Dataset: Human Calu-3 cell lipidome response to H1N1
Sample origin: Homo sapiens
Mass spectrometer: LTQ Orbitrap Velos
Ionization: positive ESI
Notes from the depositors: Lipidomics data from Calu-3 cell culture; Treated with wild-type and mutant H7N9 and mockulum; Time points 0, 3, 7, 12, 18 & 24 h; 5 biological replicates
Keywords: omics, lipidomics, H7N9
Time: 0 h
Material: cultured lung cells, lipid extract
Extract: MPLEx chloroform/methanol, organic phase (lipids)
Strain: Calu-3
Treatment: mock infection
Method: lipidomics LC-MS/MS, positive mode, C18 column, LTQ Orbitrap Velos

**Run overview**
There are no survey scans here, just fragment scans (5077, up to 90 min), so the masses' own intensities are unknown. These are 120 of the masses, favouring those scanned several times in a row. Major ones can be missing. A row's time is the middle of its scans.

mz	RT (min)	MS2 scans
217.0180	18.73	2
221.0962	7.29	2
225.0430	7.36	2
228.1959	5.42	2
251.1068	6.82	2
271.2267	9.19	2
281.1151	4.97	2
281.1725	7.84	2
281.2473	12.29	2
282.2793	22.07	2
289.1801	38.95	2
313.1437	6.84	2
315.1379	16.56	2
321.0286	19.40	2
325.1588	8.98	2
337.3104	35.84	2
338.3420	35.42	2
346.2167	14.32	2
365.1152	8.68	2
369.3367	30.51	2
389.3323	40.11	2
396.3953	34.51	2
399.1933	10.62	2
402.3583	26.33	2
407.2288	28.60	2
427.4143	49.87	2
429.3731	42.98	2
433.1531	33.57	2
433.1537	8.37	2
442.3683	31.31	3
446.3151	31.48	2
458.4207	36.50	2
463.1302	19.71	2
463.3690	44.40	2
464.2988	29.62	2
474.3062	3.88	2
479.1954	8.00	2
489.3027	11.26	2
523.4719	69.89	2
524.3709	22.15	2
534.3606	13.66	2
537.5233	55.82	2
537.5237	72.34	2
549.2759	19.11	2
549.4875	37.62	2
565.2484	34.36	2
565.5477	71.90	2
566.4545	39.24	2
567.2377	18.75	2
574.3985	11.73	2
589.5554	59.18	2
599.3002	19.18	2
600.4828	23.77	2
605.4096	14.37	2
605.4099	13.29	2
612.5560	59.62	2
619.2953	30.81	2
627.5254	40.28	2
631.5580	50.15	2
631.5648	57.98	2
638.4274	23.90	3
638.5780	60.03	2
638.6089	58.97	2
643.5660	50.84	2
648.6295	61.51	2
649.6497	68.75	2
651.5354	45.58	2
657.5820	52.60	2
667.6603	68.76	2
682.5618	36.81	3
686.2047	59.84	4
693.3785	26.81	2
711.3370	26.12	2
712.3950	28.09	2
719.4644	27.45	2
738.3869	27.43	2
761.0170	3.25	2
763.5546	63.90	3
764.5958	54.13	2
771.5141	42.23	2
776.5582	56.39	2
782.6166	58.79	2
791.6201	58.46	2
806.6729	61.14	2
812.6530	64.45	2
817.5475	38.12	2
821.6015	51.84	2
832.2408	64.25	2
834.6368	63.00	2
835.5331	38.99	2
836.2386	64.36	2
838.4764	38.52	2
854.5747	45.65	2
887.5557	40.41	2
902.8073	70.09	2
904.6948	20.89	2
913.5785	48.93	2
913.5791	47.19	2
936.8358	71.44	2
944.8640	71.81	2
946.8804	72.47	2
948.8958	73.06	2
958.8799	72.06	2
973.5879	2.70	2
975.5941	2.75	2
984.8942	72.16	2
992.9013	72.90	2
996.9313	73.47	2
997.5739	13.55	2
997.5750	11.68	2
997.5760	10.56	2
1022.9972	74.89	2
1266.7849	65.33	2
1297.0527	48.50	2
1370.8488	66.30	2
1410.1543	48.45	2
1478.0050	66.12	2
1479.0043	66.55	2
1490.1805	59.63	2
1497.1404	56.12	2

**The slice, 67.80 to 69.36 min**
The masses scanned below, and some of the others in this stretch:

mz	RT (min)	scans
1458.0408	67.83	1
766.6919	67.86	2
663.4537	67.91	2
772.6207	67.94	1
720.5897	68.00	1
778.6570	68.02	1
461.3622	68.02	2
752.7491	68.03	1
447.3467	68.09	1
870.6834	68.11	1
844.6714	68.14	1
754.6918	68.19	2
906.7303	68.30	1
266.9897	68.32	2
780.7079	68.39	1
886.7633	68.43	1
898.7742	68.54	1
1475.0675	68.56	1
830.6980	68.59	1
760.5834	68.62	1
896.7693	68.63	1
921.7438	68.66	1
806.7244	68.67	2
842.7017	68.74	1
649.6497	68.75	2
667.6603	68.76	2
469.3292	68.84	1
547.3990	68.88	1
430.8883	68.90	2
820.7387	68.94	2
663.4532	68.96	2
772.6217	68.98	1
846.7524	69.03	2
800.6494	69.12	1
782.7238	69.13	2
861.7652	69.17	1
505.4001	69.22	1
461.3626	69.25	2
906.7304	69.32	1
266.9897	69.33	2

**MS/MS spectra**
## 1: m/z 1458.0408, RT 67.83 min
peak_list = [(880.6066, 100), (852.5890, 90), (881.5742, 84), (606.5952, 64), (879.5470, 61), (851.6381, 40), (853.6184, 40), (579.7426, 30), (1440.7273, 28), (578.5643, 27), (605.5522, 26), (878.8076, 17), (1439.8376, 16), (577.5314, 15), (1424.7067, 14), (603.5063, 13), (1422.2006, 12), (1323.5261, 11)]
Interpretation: Best ion formula, uncertain: C81H151O17P2+. Another ion of the same compound would help confirm this. Much of the strong signal is not assigned to this ion.

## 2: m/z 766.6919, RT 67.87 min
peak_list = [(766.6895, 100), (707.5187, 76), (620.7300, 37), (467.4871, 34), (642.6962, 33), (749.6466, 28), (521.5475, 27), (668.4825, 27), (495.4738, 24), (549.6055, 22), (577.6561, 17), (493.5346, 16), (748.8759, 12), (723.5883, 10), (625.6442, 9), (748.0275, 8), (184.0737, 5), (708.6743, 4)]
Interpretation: Composition C47H92NO6+; not identified further. A better scan would help confirm this.

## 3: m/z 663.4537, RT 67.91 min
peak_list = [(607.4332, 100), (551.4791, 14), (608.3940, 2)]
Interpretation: Composition C42H64O4P+; not identified further. A better scan would help confirm this.

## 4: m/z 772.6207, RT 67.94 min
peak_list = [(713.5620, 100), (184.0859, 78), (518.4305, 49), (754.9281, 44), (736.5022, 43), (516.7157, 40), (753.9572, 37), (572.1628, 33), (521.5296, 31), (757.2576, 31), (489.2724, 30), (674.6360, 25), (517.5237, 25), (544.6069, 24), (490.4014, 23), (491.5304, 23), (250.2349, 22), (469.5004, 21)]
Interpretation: Best ion formula, uncertain: C44H87NO7P+. A better scan would help confirm this.

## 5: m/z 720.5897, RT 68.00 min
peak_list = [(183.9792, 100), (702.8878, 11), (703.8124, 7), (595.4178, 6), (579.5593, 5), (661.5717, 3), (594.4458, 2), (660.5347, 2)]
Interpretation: Best ion formula, uncertain: C40H83NO7P+.

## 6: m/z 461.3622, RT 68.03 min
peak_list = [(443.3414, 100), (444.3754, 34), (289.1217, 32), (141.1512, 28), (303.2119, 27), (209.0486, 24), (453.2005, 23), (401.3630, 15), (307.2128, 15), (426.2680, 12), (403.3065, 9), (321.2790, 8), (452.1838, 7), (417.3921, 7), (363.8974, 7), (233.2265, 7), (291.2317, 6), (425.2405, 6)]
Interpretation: Best ion formula, uncertain: C29H49O4+. A better scan would help confirm this.

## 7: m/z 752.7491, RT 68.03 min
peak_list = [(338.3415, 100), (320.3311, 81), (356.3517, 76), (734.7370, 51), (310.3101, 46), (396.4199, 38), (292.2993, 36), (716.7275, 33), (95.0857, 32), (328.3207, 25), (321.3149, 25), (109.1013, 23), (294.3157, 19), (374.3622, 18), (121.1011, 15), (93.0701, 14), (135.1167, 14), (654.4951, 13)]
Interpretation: A weak lead: Cer 48:0;O3, C48H97NO4, [M+H]+.
Peak formulas, by exact mass: 93.0701 = C7H9+ | 95.0857 = C7H11+ | 109.1013 = C8H13+ | 121.1011 = C9H13+ | 135.1167 = C10H15+ | 292.2993 = C20H38N+ | 294.3157 = C20H40N+ | 310.3101 = C20H40NO+ | 320.3311 = C22H42N+ | 321.3149 = C22H41O+ | 328.3207 = C20H42NO2+ | 338.3415 = C22H44NO+ | 356.3517 = C22H46NO2+ | 374.3622 = C22H48NO3+ | 396.4199 = C26H54NO+ | 716.7275 = C48H94NO2+ (2 H2O lost) | 734.7370 = C48H96NO3+ (H2O lost)

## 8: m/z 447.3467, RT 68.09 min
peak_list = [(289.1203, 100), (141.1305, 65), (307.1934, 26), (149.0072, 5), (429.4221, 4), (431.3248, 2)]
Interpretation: Best ion formula, uncertain: C28H47O4+. Another ion of the same compound would help confirm this. Much of the strong signal is not assigned to this ion.

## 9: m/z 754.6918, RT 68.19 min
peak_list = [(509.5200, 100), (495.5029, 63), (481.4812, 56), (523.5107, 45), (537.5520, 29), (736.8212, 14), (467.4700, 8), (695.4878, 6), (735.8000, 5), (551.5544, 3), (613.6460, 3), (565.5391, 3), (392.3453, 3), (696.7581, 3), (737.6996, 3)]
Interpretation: Best ion formula, uncertain: C46H92NO6+.

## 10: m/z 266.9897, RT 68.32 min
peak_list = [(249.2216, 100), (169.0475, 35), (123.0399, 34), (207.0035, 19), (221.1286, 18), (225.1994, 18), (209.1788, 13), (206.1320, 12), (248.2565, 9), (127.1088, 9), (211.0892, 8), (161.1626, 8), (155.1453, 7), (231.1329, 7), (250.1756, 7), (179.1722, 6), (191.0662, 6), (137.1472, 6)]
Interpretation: Likely inorganic or metal-containing ion. A better scan would help confirm this.

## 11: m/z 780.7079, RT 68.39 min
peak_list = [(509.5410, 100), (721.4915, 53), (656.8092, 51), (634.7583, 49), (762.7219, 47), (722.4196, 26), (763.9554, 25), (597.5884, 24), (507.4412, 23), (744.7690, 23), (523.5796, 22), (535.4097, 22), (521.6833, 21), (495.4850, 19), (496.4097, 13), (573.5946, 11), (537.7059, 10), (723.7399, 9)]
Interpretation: Best ion formula, uncertain: C48H94NO6+.

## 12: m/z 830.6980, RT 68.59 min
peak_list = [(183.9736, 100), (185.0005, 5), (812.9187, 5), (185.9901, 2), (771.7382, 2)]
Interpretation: Best ion formula, uncertain: C48H97NO7P+. A better scan would help confirm this. Much of the strong signal is not assigned to this ion.

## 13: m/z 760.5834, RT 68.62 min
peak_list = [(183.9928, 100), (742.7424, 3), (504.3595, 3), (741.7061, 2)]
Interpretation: Best ion formula, uncertain: C42H83NO8P+. A better scan would help confirm this.
Peak formulas, by exact mass: 183.9928 = C7H5O4P+•

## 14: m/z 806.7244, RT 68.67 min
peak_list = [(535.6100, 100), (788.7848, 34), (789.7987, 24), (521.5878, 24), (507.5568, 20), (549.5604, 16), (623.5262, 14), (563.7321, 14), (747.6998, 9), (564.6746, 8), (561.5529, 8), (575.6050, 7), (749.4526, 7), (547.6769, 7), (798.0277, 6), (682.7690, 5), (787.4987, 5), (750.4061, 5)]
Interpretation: Best ion formula, uncertain: C50H96NO6+.

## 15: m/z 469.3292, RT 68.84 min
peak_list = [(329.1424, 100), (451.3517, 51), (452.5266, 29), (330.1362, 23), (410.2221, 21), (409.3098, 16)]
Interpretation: Best ion formula, uncertain: C28H46NaO4+. Another ion of the same compound would help confirm this.

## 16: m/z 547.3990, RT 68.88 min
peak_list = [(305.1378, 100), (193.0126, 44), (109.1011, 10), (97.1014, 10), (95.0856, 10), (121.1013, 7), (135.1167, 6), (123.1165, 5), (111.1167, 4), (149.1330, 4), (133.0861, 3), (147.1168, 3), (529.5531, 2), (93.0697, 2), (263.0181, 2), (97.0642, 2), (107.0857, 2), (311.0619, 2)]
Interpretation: Composition C33H55O6+; not identified further. Likely class: Benzene and substituted derivatives.
Peak formulas, by exact mass: 95.0856 = C7H11+ | 97.1014 = C7H13+ | 109.1011 = C8H13+ | 121.1013 = C9H13+ | 123.1165 = C9H15+ | 135.1167 = C10H15+ | 193.0126 = C9H5O5+ | 305.1378 = C17H21O5+

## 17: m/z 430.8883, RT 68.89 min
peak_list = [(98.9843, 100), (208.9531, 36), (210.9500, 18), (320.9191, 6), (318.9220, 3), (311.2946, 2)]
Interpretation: Likely inorganic or metal-containing ion.

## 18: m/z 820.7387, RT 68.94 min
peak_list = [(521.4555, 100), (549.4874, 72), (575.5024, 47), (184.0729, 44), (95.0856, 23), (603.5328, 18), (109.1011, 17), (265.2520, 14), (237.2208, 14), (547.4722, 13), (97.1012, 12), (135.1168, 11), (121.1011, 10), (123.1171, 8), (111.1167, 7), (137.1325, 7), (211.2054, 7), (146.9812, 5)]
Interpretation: triacylglycerol; TG 48:2; C51H94O6; [M+NH4]+.
Peak formulas, by exact mass: 95.0856 = C7H11+ | 97.1012 = C7H13+ | 109.1011 = C8H13+ | 111.1167 = C8H15+ | 121.1011 = C9H13+ | 123.1171 = C9H15+ | 135.1168 = C10H15+ | 137.1325 = C10H17+ | 211.2054 = C14H27O+ | 237.2208 = C16H29O+ | 265.2520 = C18H33O+ | 521.4555 = C33H61O4+ | 547.4722 = C35H63O4+ | 549.4874 = C35H65O4+ | 575.5024 = C37H67O4+ | 603.5328 = C39H71O4+

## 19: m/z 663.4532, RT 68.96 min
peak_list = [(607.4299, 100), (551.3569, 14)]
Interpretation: Composition C42H64O4P+; not identified further. A better scan would help confirm this.

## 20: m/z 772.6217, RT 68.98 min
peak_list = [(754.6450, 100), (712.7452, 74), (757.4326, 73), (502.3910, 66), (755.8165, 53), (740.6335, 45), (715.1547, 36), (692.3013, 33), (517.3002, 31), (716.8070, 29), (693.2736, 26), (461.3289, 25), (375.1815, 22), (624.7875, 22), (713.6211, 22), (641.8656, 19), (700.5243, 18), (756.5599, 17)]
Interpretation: Best ion formula, uncertain: C44H87NO7P+.

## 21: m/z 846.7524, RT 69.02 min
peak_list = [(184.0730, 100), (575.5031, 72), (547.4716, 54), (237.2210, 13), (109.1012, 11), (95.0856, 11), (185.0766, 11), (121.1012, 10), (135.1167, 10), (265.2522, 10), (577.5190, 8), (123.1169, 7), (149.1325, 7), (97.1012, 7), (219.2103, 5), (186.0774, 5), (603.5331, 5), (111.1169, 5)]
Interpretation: [M+NH4]+ of TG 50:3, C53H96O6 (rule-based lipid annotation).
Peak formulas, by exact mass: 95.0856 = C7H11+ | 97.1012 = C7H13+ | 109.1012 = C8H13+ | 111.1169 = C8H15+ | 121.1012 = C9H13+ | 123.1169 = C9H15+ | 135.1167 = C10H15+ | 149.1325 = C11H17+ | 219.2103 = C16H27+ | 237.2210 = C16H29O+ | 265.2522 = C18H33O+ | 547.4716 = C35H63O4+ | 575.5031 = C37H67O4+ | 577.5190 = C37H69O4+ | 603.5331 = C39H71O4+

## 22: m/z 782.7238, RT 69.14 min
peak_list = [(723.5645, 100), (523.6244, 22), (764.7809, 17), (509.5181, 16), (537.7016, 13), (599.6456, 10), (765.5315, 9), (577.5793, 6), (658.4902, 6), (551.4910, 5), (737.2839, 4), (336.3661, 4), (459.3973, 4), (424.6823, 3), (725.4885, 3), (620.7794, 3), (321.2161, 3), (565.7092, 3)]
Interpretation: Best ion formula, uncertain: C48H96NO6+.

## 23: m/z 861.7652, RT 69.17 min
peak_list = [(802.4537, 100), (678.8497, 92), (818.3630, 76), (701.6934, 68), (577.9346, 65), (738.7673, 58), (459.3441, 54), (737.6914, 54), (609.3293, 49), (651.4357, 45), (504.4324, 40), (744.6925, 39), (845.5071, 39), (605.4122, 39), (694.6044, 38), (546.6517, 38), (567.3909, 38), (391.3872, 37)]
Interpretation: Best ion formula, uncertain: C53H101N2O6+. Another ion of the same compound would help confirm this.

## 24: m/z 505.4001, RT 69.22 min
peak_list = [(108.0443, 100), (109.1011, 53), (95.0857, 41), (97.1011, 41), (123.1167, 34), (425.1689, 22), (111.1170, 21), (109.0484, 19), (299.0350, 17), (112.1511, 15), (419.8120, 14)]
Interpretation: Formula candidates: C30H53N2O4+, score 0.69. Top candidate: [M+H]+ of C30H52N2O4. Under C30H53N2O4+: fragment formulas: 123.1167 C9H15+, 111.1170 C8H15+, 109.1011 C8H13+, 108.0443 C6H6NO+, 97.1011 C7H13+, 95.0857 C7H11+.

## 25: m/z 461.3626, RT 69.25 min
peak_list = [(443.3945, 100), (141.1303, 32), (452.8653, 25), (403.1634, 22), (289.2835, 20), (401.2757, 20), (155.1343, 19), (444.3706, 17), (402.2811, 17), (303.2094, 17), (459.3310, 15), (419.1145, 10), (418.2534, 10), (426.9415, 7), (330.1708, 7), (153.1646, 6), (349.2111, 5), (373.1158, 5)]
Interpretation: Best ion formula, uncertain: C29H49O4+.

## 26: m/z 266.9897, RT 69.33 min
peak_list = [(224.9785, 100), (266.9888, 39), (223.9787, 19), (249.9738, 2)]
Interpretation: Likely inorganic or metal-containing ion.

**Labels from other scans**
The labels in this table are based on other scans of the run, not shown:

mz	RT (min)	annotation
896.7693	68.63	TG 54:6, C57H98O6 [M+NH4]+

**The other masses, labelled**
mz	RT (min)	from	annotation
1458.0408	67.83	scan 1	tentatively C81H151O17P2+ (the spectrum may be mixed)
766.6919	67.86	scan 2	probably C47H92NO6+
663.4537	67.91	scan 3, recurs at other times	probably C42H64O4P+ (perhaps background, or a peak's tail)
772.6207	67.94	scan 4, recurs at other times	tentatively C44H87NO7P+ (perhaps background, or a peak's tail)
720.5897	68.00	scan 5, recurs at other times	tentatively C40H83NO7P+ (perhaps background, or a peak's tail)
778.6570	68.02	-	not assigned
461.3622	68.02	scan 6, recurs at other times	tentatively C29H49O4+ (perhaps background, or a peak's tail)
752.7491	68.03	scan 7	tentatively Cer 48:0;O3, C48H97NO4 [M+H]+
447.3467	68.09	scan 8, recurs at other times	tentatively C28H47O4+ (the spectrum may be mixed) (perhaps background, or a peak's tail)
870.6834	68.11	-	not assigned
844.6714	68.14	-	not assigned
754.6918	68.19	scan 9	tentatively C46H92NO6+
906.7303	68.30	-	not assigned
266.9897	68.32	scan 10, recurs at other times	probably an inorganic or metal-containing ion (perhaps background, or a peak's tail)
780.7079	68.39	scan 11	tentatively C48H94NO6+
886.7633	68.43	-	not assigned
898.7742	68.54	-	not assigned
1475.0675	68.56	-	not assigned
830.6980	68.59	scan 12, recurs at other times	tentatively C48H97NO7P+ (the spectrum may be mixed) (perhaps background, or a peak's tail)
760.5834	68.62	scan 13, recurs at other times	tentatively C42H83NO8P+ (perhaps background, or a peak's tail)
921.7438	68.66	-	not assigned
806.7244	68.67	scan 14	tentatively C50H96NO6+
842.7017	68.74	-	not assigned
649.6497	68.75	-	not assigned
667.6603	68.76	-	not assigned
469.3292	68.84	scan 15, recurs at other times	tentatively C28H46NaO4+ (perhaps background, or a peak's tail)
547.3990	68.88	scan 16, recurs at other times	C33H55O6+ (perhaps background, or a peak's tail)
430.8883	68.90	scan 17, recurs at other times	probably an inorganic or metal-containing ion (perhaps background, or a peak's tail)
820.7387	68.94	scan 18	TG 48:2, C51H94O6 [M+NH4]+
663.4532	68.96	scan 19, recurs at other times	probably C42H64O4P+ (perhaps background, or a peak's tail)
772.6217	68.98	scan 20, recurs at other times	tentatively C44H87NO7P+ (perhaps background, or a peak's tail)
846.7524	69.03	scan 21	TG 50:3, C53H96O6 [M+NH4]+
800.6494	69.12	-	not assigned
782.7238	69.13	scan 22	tentatively C48H96NO6+
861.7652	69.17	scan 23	tentatively C53H101N2O6+
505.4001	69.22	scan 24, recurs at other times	not assigned (perhaps background, or a peak's tail)
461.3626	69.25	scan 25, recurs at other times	tentatively C29H49O4+ (perhaps background, or a peak's tail)
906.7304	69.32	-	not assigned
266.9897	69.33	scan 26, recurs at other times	probably an inorganic or metal-containing ion (perhaps background, or a peak's tail)